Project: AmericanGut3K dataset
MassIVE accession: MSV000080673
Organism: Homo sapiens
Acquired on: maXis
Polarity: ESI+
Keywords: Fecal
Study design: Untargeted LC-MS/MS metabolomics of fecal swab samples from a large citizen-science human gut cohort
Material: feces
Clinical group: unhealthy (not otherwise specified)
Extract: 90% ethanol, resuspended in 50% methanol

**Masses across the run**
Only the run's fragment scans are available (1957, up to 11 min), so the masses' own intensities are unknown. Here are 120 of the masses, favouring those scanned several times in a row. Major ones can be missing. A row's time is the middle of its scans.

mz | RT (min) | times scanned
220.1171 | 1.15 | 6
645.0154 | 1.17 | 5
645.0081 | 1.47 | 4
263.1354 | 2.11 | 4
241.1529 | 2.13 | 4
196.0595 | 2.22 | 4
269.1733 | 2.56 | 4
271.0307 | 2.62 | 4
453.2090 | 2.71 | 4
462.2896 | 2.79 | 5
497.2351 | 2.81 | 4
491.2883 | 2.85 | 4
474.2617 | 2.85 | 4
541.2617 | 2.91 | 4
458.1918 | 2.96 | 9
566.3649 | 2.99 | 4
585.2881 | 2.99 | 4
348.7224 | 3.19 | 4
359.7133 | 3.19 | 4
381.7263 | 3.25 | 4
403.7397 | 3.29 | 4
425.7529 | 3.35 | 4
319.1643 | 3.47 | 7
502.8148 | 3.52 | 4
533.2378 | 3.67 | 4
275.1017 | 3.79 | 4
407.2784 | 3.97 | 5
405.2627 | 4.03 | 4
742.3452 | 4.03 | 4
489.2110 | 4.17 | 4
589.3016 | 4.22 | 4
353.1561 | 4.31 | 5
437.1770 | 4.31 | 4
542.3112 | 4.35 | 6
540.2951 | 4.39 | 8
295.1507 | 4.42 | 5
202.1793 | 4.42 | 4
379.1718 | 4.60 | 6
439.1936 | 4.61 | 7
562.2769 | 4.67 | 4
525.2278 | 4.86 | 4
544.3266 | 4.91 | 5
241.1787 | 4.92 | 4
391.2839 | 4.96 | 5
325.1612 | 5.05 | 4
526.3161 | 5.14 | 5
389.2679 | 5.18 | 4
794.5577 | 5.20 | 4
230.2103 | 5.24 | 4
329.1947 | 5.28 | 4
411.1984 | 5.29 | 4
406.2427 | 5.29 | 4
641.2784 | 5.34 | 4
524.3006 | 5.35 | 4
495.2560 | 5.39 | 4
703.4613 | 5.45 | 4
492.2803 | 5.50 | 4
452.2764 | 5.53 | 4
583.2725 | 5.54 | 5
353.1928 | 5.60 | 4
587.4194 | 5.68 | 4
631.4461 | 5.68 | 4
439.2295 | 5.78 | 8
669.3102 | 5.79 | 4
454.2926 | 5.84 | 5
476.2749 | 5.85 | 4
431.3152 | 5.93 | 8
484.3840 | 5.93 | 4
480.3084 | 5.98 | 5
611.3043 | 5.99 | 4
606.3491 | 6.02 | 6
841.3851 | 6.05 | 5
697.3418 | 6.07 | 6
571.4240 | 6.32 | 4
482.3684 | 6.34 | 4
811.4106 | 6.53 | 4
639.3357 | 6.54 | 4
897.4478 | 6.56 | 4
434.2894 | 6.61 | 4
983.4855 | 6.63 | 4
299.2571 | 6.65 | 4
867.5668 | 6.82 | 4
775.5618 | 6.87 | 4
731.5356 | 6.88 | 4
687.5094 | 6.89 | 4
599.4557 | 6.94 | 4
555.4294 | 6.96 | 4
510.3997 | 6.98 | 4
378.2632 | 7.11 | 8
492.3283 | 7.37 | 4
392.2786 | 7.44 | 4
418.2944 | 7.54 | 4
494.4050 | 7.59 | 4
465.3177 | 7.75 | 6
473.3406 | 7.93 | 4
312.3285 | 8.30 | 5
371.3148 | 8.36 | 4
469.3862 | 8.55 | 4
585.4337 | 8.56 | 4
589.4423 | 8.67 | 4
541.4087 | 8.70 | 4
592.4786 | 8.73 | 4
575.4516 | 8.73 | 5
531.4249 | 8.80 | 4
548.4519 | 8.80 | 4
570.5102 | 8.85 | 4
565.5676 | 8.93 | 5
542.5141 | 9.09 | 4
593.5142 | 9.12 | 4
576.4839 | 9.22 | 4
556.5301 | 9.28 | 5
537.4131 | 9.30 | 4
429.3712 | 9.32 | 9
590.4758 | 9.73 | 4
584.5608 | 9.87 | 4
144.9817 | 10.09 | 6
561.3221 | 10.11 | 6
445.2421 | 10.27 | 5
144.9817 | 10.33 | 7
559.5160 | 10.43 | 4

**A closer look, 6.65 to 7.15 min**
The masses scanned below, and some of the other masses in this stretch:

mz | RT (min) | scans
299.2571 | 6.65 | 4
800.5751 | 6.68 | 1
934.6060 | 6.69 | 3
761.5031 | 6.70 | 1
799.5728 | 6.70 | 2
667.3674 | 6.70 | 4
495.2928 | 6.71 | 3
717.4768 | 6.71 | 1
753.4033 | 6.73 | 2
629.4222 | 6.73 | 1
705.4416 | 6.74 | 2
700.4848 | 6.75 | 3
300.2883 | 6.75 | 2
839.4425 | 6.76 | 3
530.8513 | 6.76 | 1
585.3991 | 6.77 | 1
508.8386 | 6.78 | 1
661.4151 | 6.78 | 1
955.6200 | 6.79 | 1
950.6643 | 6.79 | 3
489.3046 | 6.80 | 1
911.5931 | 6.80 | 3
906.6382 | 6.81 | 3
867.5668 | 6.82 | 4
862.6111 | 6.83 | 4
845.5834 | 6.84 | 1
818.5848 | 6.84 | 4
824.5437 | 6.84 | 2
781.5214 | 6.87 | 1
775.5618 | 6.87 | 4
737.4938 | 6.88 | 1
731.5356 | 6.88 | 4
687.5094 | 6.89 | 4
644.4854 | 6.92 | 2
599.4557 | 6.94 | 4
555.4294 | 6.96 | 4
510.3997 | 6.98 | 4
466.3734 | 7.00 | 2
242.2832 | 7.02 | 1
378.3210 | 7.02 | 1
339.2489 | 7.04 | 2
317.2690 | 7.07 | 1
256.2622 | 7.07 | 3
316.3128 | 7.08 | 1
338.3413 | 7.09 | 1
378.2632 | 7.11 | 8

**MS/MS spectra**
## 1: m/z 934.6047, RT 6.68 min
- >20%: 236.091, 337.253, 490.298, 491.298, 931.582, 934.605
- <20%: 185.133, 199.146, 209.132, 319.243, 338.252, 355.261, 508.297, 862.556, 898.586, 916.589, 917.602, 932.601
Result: Neutral losses: H2O to 916.589. No confident formula. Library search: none.

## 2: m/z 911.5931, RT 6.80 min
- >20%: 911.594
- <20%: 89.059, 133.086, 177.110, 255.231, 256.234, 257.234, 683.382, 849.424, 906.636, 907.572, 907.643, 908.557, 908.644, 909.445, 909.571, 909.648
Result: [M+Na]+ of C44H88O17; probably CCCCCCCCCCCCCC(=O)OCCOCCOCCOCCOCCOCCOCCOCCOCCOCCOCCOCCOCCOCCOCCO or a near isomer.

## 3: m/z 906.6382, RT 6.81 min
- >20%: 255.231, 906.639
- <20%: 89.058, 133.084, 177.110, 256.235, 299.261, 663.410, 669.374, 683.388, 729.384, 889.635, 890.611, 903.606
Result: Appears at about the same time as scan 2, and together they fit one molecule, C44H88O17, as [M+Na]+ there and [M+NH4]+ here. [M+NH4]+ of C44H88O17; probably CCCCCCCCCCCCCC(=O)OCCOCCOCCOCCOCCOCCOCCOCCOCCOCCOCCOCCOCCOCCOCCO or a near isomer.
Peak assignments: 89.058 C4H9O2+; 133.084 C6H13O3+; 255.231 C16H31O2+; 906.639 C44H92NO17+ (precursor)

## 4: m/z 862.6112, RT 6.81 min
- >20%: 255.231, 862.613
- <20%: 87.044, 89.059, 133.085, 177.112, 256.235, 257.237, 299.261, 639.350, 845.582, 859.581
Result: [M+NH4]+ of C42H84O16; probably CCCCCCCCCCCCCC(=O)OCCOCCOCCOCCOCCOCCOCCOCCOCCOCCOCCOCCOCCOCCO or a near isomer.
Peak assignments: 89.059 C4H9O2+; 133.085 C6H13O3+; 255.231 C16H31O2+; 862.613 C42H88NO16+ (precursor)

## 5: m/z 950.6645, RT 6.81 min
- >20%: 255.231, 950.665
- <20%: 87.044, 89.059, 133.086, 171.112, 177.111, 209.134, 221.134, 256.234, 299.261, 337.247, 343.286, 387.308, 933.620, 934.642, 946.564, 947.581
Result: [M+NH4]+ of C46H92O18; probably CCCCCCCCCCCCCC(=O)OCCOCCOCCOCCOCCOCCOCCOCCOCCOCCOCCOCCOCCOCCOCCOCCO or a near isomer.
Peak assignments: 89.059 C4H9O2+; 133.086 C6H13O3+; 177.111 C8H17O4+; 255.231 C16H31O2+; 950.665 C46H96NO18+ (precursor)

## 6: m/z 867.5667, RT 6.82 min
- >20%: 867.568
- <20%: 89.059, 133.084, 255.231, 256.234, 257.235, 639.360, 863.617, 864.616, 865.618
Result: Appears at about the same time as scan 4, and together they fit one molecule, C42H84O16, as [M+NH4]+ there and [M+Na]+ here. The ion is then C42H84NaO16+.

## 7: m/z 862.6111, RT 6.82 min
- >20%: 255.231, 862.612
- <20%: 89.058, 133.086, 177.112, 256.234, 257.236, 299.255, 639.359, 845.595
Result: [M+NH4]+ of C42H84O16; probably CCCCCCCCCCCCCC(=O)OCCOCCOCCOCCOCCOCCOCCOCCOCCOCCOCCOCCOCCOCCO or a near isomer.
Peak assignments: 89.058 C4H9O2+; 133.086 C6H13O3+; 255.231 C16H31O2+; 862.612 C42H88NO16+ (precursor)

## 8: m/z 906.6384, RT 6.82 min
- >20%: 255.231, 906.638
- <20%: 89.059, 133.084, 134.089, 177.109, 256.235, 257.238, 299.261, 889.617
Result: Comes out with scan 2, and the two masses fit one molecule, C44H88O17, as [M+Na]+ there and [M+NH4]+ here. [M+NH4]+ of C44H88O17; probably CCCCCCCCCCCCCC(=O)OCCOCCOCCOCCOCCOCCOCCOCCOCCOCCOCCOCCOCCOCCOCCO or a near isomer.
Peak assignments: 89.059 C4H9O2+; 133.084 C6H13O3+; 255.231 C16H31O2+; 906.638 C44H92NO17+ (precursor)

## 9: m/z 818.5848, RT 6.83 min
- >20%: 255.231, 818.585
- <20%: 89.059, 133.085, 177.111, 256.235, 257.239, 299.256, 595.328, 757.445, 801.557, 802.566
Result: [M+NH4]+ of C40H80O15; probably CCCCCCCCCCCCCC(=O)OCCOCCOCCOCCOCCOCCOCCOCCOCCOCCOCCOCCOCCO or a near isomer.
Peak assignments: 89.059 C4H9O2+; 133.085 C6H13O3+; 255.231 C16H31O2+; 801.557 C40H81O15+ loss of NH3; 818.585 C40H84NO15+ (precursor)

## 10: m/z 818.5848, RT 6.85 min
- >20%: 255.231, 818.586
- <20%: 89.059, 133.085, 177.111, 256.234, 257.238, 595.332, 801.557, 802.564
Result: [M+NH4]+ of C40H80O15; probably CCCCCCCCCCCCCC(=O)OCCOCCOCCOCCOCCOCCOCCOCCOCCOCCOCCOCCOCCO or a near isomer.
Peak assignments: 89.059 C4H9O2+; 133.085 C6H13O3+; 255.231 C16H31O2+; 801.557 C40H81O15+ loss of NH3; 818.586 C40H84NO15+ (precursor)

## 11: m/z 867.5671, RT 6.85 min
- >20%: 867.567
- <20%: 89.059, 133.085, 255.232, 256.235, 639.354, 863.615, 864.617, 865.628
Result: Appears at about the same time as scan 4, and together they fit one molecule, C42H84O16, as [M+NH4]+ there and [M+Na]+ here. The ion is then C42H84NaO16+.

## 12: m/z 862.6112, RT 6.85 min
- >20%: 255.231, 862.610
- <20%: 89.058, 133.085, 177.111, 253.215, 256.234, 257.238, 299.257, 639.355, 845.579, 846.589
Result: [M+NH4]+ of C42H84O16; probably CCCCCCCCCCCCCC(=O)OCCOCCOCCOCCOCCOCCOCCOCCOCCOCCOCCOCCOCCOCCO or a near isomer. Likely class: Fatty Acyls.
Peak assignments: 89.058 C4H9O2+; 133.085 C6H13O3+; 255.231 C16H31O2+; 862.610 C42H88NO16+ (precursor)

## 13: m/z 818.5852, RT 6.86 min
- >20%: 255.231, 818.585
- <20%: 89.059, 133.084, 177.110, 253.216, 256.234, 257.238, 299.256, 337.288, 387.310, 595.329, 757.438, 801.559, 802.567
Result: [M+NH4]+ of C40H80O15; probably CCCCCCCCCCCCCC(=O)OCCOCCOCCOCCOCCOCCOCCOCCOCCOCCOCCOCCOCCO or a near isomer.
Peak assignments: 89.059 C4H9O2+; 133.084 C6H13O3+; 255.231 C16H31O2+; 801.559 C40H81O15+ loss of NH3; 818.585 C40H84NO15+ (precursor)

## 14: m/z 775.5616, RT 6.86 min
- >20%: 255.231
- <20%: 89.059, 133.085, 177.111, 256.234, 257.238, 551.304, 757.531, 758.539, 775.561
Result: Best ion formula, uncertain: C39H81O14+. The selected precursor is its M+2 isotope peak.

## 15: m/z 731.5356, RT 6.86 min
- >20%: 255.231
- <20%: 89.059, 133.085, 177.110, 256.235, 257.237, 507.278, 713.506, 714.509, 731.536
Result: Best ion formula, uncertain: C37H77O13+. The selected precursor is its M+2 isotope peak.

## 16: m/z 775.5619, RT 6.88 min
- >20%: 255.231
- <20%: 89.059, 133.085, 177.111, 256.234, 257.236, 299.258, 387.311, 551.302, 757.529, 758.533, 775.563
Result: Best ion formula, uncertain: C39H81O14+. The selected precursor is its M+2 isotope peak.

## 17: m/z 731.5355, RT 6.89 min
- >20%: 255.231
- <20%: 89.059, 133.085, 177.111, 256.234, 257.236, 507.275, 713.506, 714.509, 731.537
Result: Best ion formula, uncertain: C37H77O13+. The selected precursor is its M+2 isotope peak.

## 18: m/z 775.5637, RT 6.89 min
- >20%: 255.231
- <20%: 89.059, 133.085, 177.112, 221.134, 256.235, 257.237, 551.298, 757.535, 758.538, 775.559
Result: Best ion formula, uncertain: C39H81O14+. The selected precursor is its M+2 isotope peak.

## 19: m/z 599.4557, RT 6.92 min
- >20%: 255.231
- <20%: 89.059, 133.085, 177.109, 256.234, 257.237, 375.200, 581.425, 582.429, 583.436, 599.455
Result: Best ion formula, uncertain: C40H59N2O2+. This spectrum alone may not be enough to confirm it.
Peak assignments: 255.231 C16H31O2+; 599.455 C40H59N2O2+ (precursor)

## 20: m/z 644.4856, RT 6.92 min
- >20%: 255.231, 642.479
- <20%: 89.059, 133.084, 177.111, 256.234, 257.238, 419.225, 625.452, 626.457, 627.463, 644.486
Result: Best ion formula, uncertain: C34H71KNO7+. This ion alone may not settle the call.
Peak assignments: 255.231 C16H31O2+

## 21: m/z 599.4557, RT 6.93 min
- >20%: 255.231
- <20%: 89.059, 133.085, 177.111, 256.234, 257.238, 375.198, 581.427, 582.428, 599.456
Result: Best ion formula, uncertain: C40H59N2O2+. This spectrum alone may not be enough to confirm it.
Peak assignments: 255.231 C16H31O2+; 599.456 C40H59N2O2+ (precursor)

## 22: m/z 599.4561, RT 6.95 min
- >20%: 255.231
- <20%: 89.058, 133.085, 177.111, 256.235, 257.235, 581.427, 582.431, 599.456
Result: Best ion formula, uncertain: C40H59N2O2+. This spectrum alone may not be enough to confirm it.
Peak assignments: 255.231 C16H31O2+; 599.456 C40H59N2O2+ (precursor)

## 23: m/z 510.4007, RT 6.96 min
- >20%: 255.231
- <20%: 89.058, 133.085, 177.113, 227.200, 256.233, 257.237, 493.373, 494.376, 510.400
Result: Tentatively CCCCCCCCCCCCCC(=O)OCCOCCOCCOCCOCCOCCO or a related isomer (C26H52O8, [M+NH4]+). Likely class: Fatty Acyls.
Peak assignments: 255.231 C16H31O2+; 493.373 C26H53O8+ loss of NH3; 510.400 C26H56NO8+ (precursor)

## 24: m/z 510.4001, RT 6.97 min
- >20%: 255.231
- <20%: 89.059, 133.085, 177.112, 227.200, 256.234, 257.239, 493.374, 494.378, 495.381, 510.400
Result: Tentatively CCCCCCCCCCCCCC(=O)OCCOCCOCCOCCOCCOCCO or a related isomer (C26H52O8, [M+NH4]+). Likely class: Fatty Acyls.
Peak assignments: 255.231 C16H31O2+; 493.374 C26H53O8+ loss of NH3; 510.400 C26H56NO8+ (precursor)

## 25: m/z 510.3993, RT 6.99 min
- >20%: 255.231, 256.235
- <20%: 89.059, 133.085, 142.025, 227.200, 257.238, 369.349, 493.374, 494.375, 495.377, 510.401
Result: Tentatively CCCCCCCCCCCCCC(=O)OCCOCCOCCOCCOCCOCCO or a related isomer (C26H52O8, [M+NH4]+).
Peak assignments: 255.231 C16H31O2+; 493.374 C26H53O8+ loss of NH3; 510.401 C26H56NO8+ (precursor)

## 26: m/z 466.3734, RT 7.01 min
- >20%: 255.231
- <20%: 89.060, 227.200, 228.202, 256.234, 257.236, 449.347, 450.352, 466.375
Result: Tentatively CCCCCCCCCCCCCC(=O)OCCOCCOCCOCCOCCO or a related isomer (C24H48O7, [M+NH4]+).
Peak assignments: 227.200 C14H27O2+; 255.231 C16H31O2+; 449.347 C24H49O7+ loss of NH3; 466.375 C24H52NO7+ (precursor)

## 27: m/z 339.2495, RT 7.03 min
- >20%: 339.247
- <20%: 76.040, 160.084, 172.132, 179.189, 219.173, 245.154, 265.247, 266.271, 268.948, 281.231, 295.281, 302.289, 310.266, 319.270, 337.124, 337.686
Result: Best ion formula, uncertain: C18H36NaO4+. This scan alone may not settle the call.

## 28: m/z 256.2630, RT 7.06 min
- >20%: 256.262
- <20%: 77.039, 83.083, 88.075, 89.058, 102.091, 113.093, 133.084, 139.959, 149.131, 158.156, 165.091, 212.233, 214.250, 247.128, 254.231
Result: Likely formula C16H33NO ([M+H]+, ion C16H34NO+).

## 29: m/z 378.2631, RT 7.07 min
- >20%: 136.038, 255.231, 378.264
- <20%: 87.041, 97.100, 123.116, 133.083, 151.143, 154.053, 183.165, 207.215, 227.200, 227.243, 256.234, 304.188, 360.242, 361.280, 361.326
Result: Best ion formula, uncertain: C22H36NO4+.
Peak assignments: 97.100 C7H13+; 123.116 C9H15+; 136.038 C7H6NO2+; 227.200 C14H27O2+; 255.231 C16H31O2+; 304.188 C18H26NO3+ loss of C4H10O; 378.264 C22H36NO4+ (precursor)

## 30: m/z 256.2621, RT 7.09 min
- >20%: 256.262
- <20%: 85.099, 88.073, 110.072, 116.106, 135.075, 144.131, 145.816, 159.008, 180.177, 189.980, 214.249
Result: Composition C16H34NO+; not identified further. This scan alone may not settle the call.

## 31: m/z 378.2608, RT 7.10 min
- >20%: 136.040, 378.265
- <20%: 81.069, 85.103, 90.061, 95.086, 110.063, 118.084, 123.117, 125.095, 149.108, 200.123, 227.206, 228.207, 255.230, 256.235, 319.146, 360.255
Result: Best ion formula, uncertain: C22H36NO4+.

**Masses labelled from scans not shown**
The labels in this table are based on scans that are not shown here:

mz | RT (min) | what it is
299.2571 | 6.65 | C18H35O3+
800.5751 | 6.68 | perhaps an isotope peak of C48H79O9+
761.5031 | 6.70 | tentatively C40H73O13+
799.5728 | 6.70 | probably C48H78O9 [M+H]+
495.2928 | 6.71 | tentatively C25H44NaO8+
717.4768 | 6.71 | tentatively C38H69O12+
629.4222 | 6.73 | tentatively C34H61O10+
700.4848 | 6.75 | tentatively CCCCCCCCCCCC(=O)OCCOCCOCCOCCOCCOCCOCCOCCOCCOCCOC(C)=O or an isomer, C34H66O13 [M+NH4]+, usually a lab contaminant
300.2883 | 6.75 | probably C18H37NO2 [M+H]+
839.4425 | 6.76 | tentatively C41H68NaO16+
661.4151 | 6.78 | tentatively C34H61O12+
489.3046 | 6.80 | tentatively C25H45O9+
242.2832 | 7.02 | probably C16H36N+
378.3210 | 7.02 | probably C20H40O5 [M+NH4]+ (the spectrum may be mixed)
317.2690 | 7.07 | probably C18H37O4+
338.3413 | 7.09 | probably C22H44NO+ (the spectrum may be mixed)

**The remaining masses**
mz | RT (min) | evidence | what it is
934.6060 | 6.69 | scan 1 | unknown
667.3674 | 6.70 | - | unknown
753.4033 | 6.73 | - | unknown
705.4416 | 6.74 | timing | probably [M+Na]+ of the molecule that gives 700.4848 (C34H66O13), usually a lab contaminant
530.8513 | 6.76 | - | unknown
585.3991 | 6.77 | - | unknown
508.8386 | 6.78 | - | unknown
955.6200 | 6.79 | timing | probably [M+Na]+ of the molecule that gives 950.6643 (C46H92O18), usually a lab contaminant
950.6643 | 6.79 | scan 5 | likely CCCCCCCCCCCCCC(=O)OCCOCCOCCOCCOCCOCCOCCOCCOCCOCCOCCOCCOCCOCCOCCOCCO or an isomer, C46H92O18 [M+NH4]+, usually a lab contaminant
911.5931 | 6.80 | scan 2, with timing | probably [M+Na]+ of the molecule that gives 906.6382 (C44H88O17), usually a lab contaminant
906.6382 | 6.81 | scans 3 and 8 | likely CCCCCCCCCCCCCC(=O)OCCOCCOCCOCCOCCOCCOCCOCCOCCOCCOCCOCCOCCOCCOCCO or an isomer, C44H88O17 [M+NH4]+, usually a lab contaminant
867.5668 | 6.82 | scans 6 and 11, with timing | probably [M+Na]+ of the molecule that gives 862.6111 (C42H84O16), usually a lab contaminant
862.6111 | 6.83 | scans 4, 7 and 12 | likely CCCCCCCCCCCCCC(=O)OCCOCCOCCOCCOCCOCCOCCOCCOCCOCCOCCOCCOCCOCCO or an isomer, C42H84O16 [M+NH4]+, usually a lab contaminant
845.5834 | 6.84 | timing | probably [M+H]+ of the molecule that gives 862.6111 (C42H84O16), usually a lab contaminant
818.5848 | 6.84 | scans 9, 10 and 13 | likely CCCCCCCCCCCCCC(=O)OCCOCCOCCOCCOCCOCCOCCOCCOCCOCCOCCOCCOCCO or an isomer, C40H80O15 [M+NH4]+, usually a lab contaminant
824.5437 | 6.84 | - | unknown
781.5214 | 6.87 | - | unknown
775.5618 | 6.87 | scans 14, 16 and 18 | perhaps an isotope peak of C39H81O14+
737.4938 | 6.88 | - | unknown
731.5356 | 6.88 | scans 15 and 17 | perhaps an isotope peak of C37H77O13+
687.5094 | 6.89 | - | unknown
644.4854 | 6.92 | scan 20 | tentatively C34H71KNO7+
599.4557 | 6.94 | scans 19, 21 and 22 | tentatively C40H59N2O2+
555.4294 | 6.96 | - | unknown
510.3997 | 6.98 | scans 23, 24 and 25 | tentatively CCCCCCCCCCCCCC(=O)OCCOCCOCCOCCOCCOCCO or an isomer, C26H52O8 [M+NH4]+, usually a lab contaminant
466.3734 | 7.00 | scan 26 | tentatively CCCCCCCCCCCCCC(=O)OCCOCCOCCOCCOCCO or an isomer, C24H48O7 [M+NH4]+, usually a lab contaminant
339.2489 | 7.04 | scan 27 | tentatively C18H36NaO4+
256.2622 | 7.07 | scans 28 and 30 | probably C16H33NO [M+H]+
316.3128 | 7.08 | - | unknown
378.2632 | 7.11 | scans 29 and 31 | tentatively C22H36NO4+

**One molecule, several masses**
- At 6.75 min, 2 masses probably come from one molecule, tentatively CCCCCCCCCCCC(=O)OCCOCCOCCOCCOCCOCCOCCOCCOCCOCCOC(C)=O or an isomer (C34H66O13), usually a lab contaminant: 700.4848 [M+NH4]+ and 705.4416 [M+Na]+.
- At 6.79 min, 2 masses probably come from one molecule, likely CCCCCCCCCCCCCC(=O)OCCOCCOCCOCCOCCOCCOCCOCCOCCOCCOCCOCCOCCOCCOCCOCCO or an isomer (C46H92O18), usually a lab contaminant: 950.6643 [M+NH4]+ and 955.6200 [M+Na]+.
- At 6.81 min, 2 masses probably come from one molecule, likely CCCCCCCCCCCCCC(=O)OCCOCCOCCOCCOCCOCCOCCOCCOCCOCCOCCOCCOCCOCCOCCO or an isomer (C44H88O17), usually a lab contaminant: 906.6382 [M+NH4]+ and 911.5931 [M+Na]+.
- At 6.83 min, 3 masses probably come from one molecule, likely CCCCCCCCCCCCCC(=O)OCCOCCOCCOCCOCCOCCOCCOCCOCCOCCOCCOCCOCCOCCO or an isomer (C42H84O16), usually a lab contaminant: 862.6111 [M+NH4]+, 845.5834 [M+H]+ and 867.5668 [M+Na]+.